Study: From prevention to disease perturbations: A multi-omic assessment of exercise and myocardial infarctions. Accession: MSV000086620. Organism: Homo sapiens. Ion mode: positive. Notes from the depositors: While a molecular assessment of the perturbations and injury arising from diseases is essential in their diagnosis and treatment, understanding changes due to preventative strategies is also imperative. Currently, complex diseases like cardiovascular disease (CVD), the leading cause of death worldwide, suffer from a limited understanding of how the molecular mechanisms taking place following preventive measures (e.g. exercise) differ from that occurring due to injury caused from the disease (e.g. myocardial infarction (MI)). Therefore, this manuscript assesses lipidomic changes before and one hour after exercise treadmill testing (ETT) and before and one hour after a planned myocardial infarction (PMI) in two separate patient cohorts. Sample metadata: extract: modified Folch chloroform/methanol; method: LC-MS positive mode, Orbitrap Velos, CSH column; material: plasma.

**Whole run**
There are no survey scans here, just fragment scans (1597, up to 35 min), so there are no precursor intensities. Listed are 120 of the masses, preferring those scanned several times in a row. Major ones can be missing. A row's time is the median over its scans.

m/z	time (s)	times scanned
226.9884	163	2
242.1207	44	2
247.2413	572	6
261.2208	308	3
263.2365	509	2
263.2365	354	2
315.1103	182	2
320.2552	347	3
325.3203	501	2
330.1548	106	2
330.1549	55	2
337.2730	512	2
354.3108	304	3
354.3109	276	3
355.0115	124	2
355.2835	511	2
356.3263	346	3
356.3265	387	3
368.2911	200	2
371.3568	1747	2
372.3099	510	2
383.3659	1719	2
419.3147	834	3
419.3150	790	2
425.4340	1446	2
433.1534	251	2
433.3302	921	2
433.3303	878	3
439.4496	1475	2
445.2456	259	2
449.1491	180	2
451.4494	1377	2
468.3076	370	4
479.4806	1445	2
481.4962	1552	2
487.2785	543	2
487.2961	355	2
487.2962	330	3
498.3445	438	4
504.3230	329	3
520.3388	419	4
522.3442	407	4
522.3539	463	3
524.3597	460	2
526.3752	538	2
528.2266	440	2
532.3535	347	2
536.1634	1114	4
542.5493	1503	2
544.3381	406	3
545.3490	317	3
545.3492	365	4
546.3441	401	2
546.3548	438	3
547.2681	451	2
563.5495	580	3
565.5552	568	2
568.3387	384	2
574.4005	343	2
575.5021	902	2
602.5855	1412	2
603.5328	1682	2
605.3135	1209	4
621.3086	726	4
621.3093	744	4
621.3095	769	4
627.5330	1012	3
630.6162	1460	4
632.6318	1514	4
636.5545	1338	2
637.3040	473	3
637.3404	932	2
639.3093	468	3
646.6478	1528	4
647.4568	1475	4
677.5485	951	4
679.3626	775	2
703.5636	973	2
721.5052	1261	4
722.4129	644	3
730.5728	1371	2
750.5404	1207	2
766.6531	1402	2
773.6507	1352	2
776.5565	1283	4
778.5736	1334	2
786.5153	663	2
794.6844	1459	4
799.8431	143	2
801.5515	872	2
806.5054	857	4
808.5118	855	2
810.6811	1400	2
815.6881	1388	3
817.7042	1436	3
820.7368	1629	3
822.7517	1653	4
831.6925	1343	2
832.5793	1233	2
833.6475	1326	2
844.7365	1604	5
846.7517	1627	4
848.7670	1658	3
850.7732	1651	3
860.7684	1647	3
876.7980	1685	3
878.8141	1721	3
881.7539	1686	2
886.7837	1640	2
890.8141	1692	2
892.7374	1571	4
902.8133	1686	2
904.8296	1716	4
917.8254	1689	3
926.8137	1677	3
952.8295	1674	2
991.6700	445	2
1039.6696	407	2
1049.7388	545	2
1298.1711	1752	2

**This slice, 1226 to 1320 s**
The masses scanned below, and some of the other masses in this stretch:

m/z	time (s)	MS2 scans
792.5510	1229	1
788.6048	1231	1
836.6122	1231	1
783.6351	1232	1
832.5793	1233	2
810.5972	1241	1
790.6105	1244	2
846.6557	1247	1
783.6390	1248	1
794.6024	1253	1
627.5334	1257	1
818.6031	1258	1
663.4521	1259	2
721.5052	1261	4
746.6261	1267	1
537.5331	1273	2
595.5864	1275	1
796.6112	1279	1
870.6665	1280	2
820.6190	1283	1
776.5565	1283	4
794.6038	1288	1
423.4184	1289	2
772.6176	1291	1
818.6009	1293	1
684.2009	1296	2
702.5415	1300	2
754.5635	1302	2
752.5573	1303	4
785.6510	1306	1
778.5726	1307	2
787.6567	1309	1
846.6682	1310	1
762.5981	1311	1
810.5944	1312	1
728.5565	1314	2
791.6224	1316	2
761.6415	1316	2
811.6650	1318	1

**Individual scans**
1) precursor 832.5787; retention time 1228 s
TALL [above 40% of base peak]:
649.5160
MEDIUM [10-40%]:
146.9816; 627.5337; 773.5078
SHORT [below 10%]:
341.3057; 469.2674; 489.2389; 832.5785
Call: A weak lead: PC 38:4, C46H84NO8P, [M+Na]+. Estimated probability 0.50.
Fragment ions: m/z 146.9816 C2H5NaO4P+; m/z 341.3057 C21H41O3+; m/z 489.2389 C25H39NaO6P+; m/z 773.5078 C43H75NaO8P+ (loss of C3H9N); m/z 832.5785 C46H84NNaO8P+ precursor

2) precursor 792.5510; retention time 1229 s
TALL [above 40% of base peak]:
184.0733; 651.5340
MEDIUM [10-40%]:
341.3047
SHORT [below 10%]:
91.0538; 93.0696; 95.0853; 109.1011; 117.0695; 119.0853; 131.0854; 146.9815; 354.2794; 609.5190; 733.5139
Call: Ion formula C45H79NO8P+; adduct and structure open. Estimated probability 1.00.
Fragment ions: m/z 91.0538 C7H7+; m/z 93.0696 C7H9+; m/z 95.0853 C7H11+; m/z 109.1011 C8H13+; m/z 117.0695 C9H9+; m/z 119.0853 C9H11+; m/z 131.0854 C10H11+; m/z 184.0733 C5H15NO4P+; m/z 341.3047 C21H41O3+; m/z 354.2794 C24H36NO+; m/z 651.5340 C43H71O4+; m/z 733.5139 C43H74O7P+ (loss of C2H5NO)

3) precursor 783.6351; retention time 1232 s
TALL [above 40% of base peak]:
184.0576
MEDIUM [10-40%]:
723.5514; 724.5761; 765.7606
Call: Ion formula C45H88N2O6P+; adduct and structure open. This scan alone may not settle the call. Some main peaks are unassigned, so the spectrum may be mixed.

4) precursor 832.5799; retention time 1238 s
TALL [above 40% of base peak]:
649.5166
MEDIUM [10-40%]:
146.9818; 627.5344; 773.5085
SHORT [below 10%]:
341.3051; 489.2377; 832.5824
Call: A weak lead: PC 38:4, C46H84NO8P, [M+Na]+. Estimated probability 0.50.
Fragment ions: m/z 146.9818 C2H5NaO4P+; m/z 341.3051 C21H41O3+; m/z 489.2377 C25H39NaO6P+; m/z 773.5085 C43H75NaO8P+ (loss of C3H9N); m/z 832.5824 C46H84NNaO8P+ precursor

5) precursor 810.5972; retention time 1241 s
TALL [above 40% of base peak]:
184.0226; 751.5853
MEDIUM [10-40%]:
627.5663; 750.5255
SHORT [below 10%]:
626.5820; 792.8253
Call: Ion formula probably C46H85NO8P+. This scan alone may not settle the call.

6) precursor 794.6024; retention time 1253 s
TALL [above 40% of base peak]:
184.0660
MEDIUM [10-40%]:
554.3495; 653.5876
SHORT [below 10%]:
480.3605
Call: Ion formula probably C46H85NO7P+. This scan alone may not settle the call.

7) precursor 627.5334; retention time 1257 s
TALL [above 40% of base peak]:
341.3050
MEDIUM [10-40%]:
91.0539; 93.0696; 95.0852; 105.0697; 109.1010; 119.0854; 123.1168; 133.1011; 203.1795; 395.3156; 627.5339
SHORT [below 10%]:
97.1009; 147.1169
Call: Ion formula probably C41H71O4+.
Fragment ions: m/z 91.0539 C7H7+; m/z 93.0696 C7H9+; m/z 95.0852 C7H11+; m/z 97.1009 C7H13+; m/z 105.0697 C8H9+; m/z 109.1010 C8H13+; m/z 119.0854 C9H11+; m/z 123.1168 C9H15+; m/z 133.1011 C10H13+; m/z 147.1169 C11H15+; m/z 203.1795 C15H23+; m/z 341.3050 C21H41O3+; m/z 395.3156 C24H43O4+; m/z 627.5339 C41H71O4+ precursor

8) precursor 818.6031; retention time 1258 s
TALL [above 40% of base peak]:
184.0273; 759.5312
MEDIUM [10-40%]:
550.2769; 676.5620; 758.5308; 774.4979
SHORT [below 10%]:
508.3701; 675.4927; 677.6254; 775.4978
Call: Probably PC O-40:7, C48H84NO7P, as [M+H]+. This scan alone may not settle the call. Estimated probability 0.76.
Fragment ions: m/z 184.0273 C8H9O3P+•; m/z 676.5620 C38H79NO6P+; m/z 677.6254 C47H81O2+; m/z 759.5312 C45H76O7P+ (loss of C3H9N)

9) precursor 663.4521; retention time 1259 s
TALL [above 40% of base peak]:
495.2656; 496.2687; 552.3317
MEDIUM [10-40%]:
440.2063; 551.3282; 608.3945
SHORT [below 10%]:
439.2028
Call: [M+H]+ of C42H63O4P, probably Tris(2,4-di-tert-butylphenyl)phosphate, CC(C)(C)c1ccc(OP(=O)(Oc2ccc(C(C)(C)C)cc2C(C)(C)C)Oc2ccc(C(C)(C)C)cc2C(C)(C)C)c(C(C)(C)C)c1.

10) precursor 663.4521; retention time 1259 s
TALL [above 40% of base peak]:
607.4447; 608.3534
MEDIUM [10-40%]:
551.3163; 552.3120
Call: Ion formula C42H64O4P+; adduct and structure open. This scan alone may not settle the call. Some main peaks are unassigned, so the spectrum may be mixed.

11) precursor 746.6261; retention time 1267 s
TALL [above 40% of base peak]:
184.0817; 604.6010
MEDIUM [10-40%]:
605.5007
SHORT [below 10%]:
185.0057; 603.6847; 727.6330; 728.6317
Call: Formula candidates: C46H84NO6+, score 0.62. Assuming C46H84NO6+: fragment formulas: 604.6010 C40H78NO2+, 184.0817 C5H14NO6+. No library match.

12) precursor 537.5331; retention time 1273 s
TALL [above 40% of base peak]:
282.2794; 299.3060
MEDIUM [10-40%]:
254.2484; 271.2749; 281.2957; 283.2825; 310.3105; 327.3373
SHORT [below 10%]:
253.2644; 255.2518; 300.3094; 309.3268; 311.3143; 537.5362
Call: Tentatively N-[2-(hexadecanoylamino)ethyl]hexadecanamide, CCCCCCCCCCCCCCCC(=O)NCCNC(=O)CCCCCCCCCCCCCCC or a related isomer (C34H68N2O2, [M+H]+). Estimated probability 0.56.
Fragment ions: m/z 253.2644 C16H33N2+; m/z 254.2484 C16H32NO+; m/z 271.2749 C16H35N2O+; m/z 281.2957 C18H37N2+; m/z 282.2794 C18H36NO+; m/z 299.3060 C18H39N2O+; m/z 309.3268 C20H41N2+; m/z 310.3105 C20H40NO+; m/z 327.3373 C20H43N2O+; m/z 537.5362 C34H69N2O2+ precursor

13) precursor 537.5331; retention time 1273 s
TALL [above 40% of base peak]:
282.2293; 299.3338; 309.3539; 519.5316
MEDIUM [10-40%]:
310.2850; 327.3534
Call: Ion formula C34H69N2O2+; adduct and structure open. This scan alone may not settle the call. Some main peaks are unassigned, so the spectrum may be mixed.

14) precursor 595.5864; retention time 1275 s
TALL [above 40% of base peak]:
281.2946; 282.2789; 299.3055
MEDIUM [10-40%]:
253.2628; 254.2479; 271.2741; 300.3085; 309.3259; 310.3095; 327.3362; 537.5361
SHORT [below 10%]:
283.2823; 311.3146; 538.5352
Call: Formula candidates: C36H75N4O2+, score 0.15. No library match.

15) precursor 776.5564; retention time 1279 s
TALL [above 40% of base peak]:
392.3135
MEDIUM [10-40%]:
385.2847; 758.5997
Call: Ion formula C45H79NO7P+; adduct and structure open. This scan alone may not settle the call.

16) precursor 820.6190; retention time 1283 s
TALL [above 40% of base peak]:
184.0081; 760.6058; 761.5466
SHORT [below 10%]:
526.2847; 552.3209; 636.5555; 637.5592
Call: Ion formula probably C48H87NO7P+. This scan alone may not settle the call. Estimated probability 0.83.
Fragment ions: m/z 761.5466 C45H78O7P+ (loss of C3H9N)

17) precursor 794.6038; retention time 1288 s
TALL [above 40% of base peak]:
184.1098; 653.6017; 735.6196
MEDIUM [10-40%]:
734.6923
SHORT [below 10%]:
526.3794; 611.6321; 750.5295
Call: Ion formula probably C46H85NO7P+. This scan alone may not settle the call.

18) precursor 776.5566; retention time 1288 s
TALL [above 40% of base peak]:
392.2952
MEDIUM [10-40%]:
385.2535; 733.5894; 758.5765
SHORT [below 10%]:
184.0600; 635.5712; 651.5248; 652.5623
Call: Ion formula probably C45H79NO7P+. Estimated probability 0.81.
Fragment ions: m/z 184.0600 C8H10NO4+; m/z 385.2535 C28H33O+; m/z 392.2952 C27H38NO+

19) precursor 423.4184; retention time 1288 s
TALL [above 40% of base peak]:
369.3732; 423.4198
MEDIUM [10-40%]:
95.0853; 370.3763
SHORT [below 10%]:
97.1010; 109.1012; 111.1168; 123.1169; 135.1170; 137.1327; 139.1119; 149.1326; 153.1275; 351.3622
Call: Formula candidates: C28H55O2+, score 0.88. The first would be C28H54O2 as [M+H]+. Assuming C28H55O2+: fragment formulas: 369.3732 C24H49O2+, 351.3622 C24H47O+, 153.1275 C10H17O+, 149.1326 C11H17+, 139.1119 C9H15O+, 137.1327 C10H17+, 135.1170 C10H15+, 123.1169 C9H15+, 111.1168 C8H15+, 109.1012 C8H13+, 97.1010 C7H13+, 95.0853 C7H11+. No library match.

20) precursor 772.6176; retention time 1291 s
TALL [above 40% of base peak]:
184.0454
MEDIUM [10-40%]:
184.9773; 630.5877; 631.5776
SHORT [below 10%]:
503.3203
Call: Ion formula probably C44H87NO7P+. This scan alone may not settle the call.

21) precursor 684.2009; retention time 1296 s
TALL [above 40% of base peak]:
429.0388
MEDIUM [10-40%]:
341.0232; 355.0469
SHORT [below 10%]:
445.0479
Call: Likely siloxane background ion. This scan alone may not settle the call. Estimated probability 0.93.

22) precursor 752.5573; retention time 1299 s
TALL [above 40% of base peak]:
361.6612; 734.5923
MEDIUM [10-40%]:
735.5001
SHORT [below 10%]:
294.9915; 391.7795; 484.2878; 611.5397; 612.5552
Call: Ion formula probably C43H79NO7P+. Some main peaks are unassigned, so the spectrum may be mixed.

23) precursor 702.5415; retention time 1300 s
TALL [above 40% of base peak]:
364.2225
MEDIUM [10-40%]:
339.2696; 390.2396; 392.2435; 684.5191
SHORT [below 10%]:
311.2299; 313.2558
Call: Ion formula probably C39H77NO7P+. This scan alone may not settle the call.

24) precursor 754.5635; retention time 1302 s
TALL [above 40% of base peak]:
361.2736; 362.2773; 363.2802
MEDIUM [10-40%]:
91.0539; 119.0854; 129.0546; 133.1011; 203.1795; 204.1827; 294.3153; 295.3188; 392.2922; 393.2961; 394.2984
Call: Fragments with one fitting formula: 133.1011 C10H13+, 129.0546 C6H9O3+, 119.0854 C9H11+, 91.0539 C7H7+. No formula scored well. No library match.

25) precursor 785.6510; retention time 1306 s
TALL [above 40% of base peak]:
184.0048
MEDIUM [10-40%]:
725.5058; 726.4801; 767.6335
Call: Ion formula probably C45H90N2O6P+. This scan alone may not settle the call.

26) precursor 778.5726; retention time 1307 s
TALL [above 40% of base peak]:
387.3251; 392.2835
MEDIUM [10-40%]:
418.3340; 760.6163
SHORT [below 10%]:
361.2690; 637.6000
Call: Ion formula C45H81NO7P+; adduct and structure open. This scan alone may not settle the call. Estimated probability 0.91.
Fragment ions: m/z 387.3251 C26H43O2+

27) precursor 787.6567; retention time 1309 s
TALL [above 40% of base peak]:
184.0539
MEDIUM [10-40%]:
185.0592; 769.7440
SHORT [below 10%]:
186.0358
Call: Ion formula probably C45H90N2O6P+. What was isolated is the M+2 isotope of that ion.

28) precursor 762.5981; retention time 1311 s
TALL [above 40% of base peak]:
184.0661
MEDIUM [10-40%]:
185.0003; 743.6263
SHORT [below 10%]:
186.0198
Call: Ion formula C42H85NO8P+; adduct and structure open.

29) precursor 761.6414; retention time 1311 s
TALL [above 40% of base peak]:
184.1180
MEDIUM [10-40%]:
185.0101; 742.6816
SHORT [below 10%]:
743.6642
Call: Ion formula probably C43H88N2O6P+. What was isolated is the M+2 isotope of that ion.

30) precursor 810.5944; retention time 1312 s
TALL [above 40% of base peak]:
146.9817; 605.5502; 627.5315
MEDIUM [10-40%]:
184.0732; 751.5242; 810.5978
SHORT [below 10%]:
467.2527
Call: Ion formula C44H86NNaO8P+; adduct and structure open. This scan alone may not settle the call. Estimated probability 0.92.
Fragment ions: m/z 146.9817 C2H5NaO4P+; m/z 467.2527 C23H41NaO6P+; m/z 627.5315 C39H72NaO4+; m/z 751.5242 C41H77NaO8P+ (loss of C3H9N); m/z 810.5978 C44H86NNaO8P+ precursor

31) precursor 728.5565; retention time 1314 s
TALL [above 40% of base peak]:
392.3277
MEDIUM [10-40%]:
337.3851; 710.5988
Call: Ion formula probably C41H79NO7P+. Estimated probability 0.78.
Fragment ions: m/z 392.3277 C21H47NO3P+

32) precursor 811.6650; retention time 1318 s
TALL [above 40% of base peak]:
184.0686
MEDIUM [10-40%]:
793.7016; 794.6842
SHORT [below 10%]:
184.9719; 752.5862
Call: Ion formula probably C47H92N2O6P+.

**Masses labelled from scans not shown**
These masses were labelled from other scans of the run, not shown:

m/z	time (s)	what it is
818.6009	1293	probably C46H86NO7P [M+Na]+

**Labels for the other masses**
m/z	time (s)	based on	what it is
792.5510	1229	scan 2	C45H79NO8P+
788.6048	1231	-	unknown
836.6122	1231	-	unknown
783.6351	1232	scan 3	probably C45H88N2O6P+ (the spectrum may be mixed)
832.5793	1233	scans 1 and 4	tentatively PC 38:4, C46H84NO8P [M+Na]+
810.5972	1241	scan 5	tentatively C46H85NO8P+
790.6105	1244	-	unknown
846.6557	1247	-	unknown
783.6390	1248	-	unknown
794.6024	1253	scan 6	tentatively C46H85NO7P+
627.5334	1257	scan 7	tentatively C41H71O4+
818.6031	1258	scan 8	likely PC O-40:7, C48H84NO7P [M+H]+
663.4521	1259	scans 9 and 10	likely Tris(2,4-di-tert-butylphenyl)phosphate, C42H63O4P [M+H]+, usually a lab contaminant
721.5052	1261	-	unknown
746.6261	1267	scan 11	unknown
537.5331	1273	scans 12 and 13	tentatively N-[2-(hexadecanoylamino)ethyl]hexadecanamide or an isomer, C34H68N2O2 [M+H]+, usually a lab contaminant
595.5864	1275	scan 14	unknown
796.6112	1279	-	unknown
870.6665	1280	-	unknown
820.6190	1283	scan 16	tentatively C48H87NO7P+
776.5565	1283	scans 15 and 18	probably C45H79NO7P+
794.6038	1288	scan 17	tentatively C46H85NO7P+
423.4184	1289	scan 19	unknown
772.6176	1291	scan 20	tentatively C44H87NO7P+
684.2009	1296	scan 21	probably a siloxane background ion
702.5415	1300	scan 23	tentatively C39H77NO7P+
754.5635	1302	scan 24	unknown
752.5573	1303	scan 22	tentatively C43H79NO7P+ (the spectrum may be mixed)
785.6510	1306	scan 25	tentatively C45H90N2O6P+
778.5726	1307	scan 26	probably C45H81NO7P+
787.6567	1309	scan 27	perhaps an isotope peak of C45H90N2O6P+
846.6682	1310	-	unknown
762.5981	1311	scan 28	probably C42H85NO8P+
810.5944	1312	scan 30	probably C44H86NNaO8P+
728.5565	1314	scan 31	tentatively C41H79NO7P+
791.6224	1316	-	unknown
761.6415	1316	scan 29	perhaps an isotope peak of C43H88N2O6P+
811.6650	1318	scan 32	tentatively C47H92N2O6P+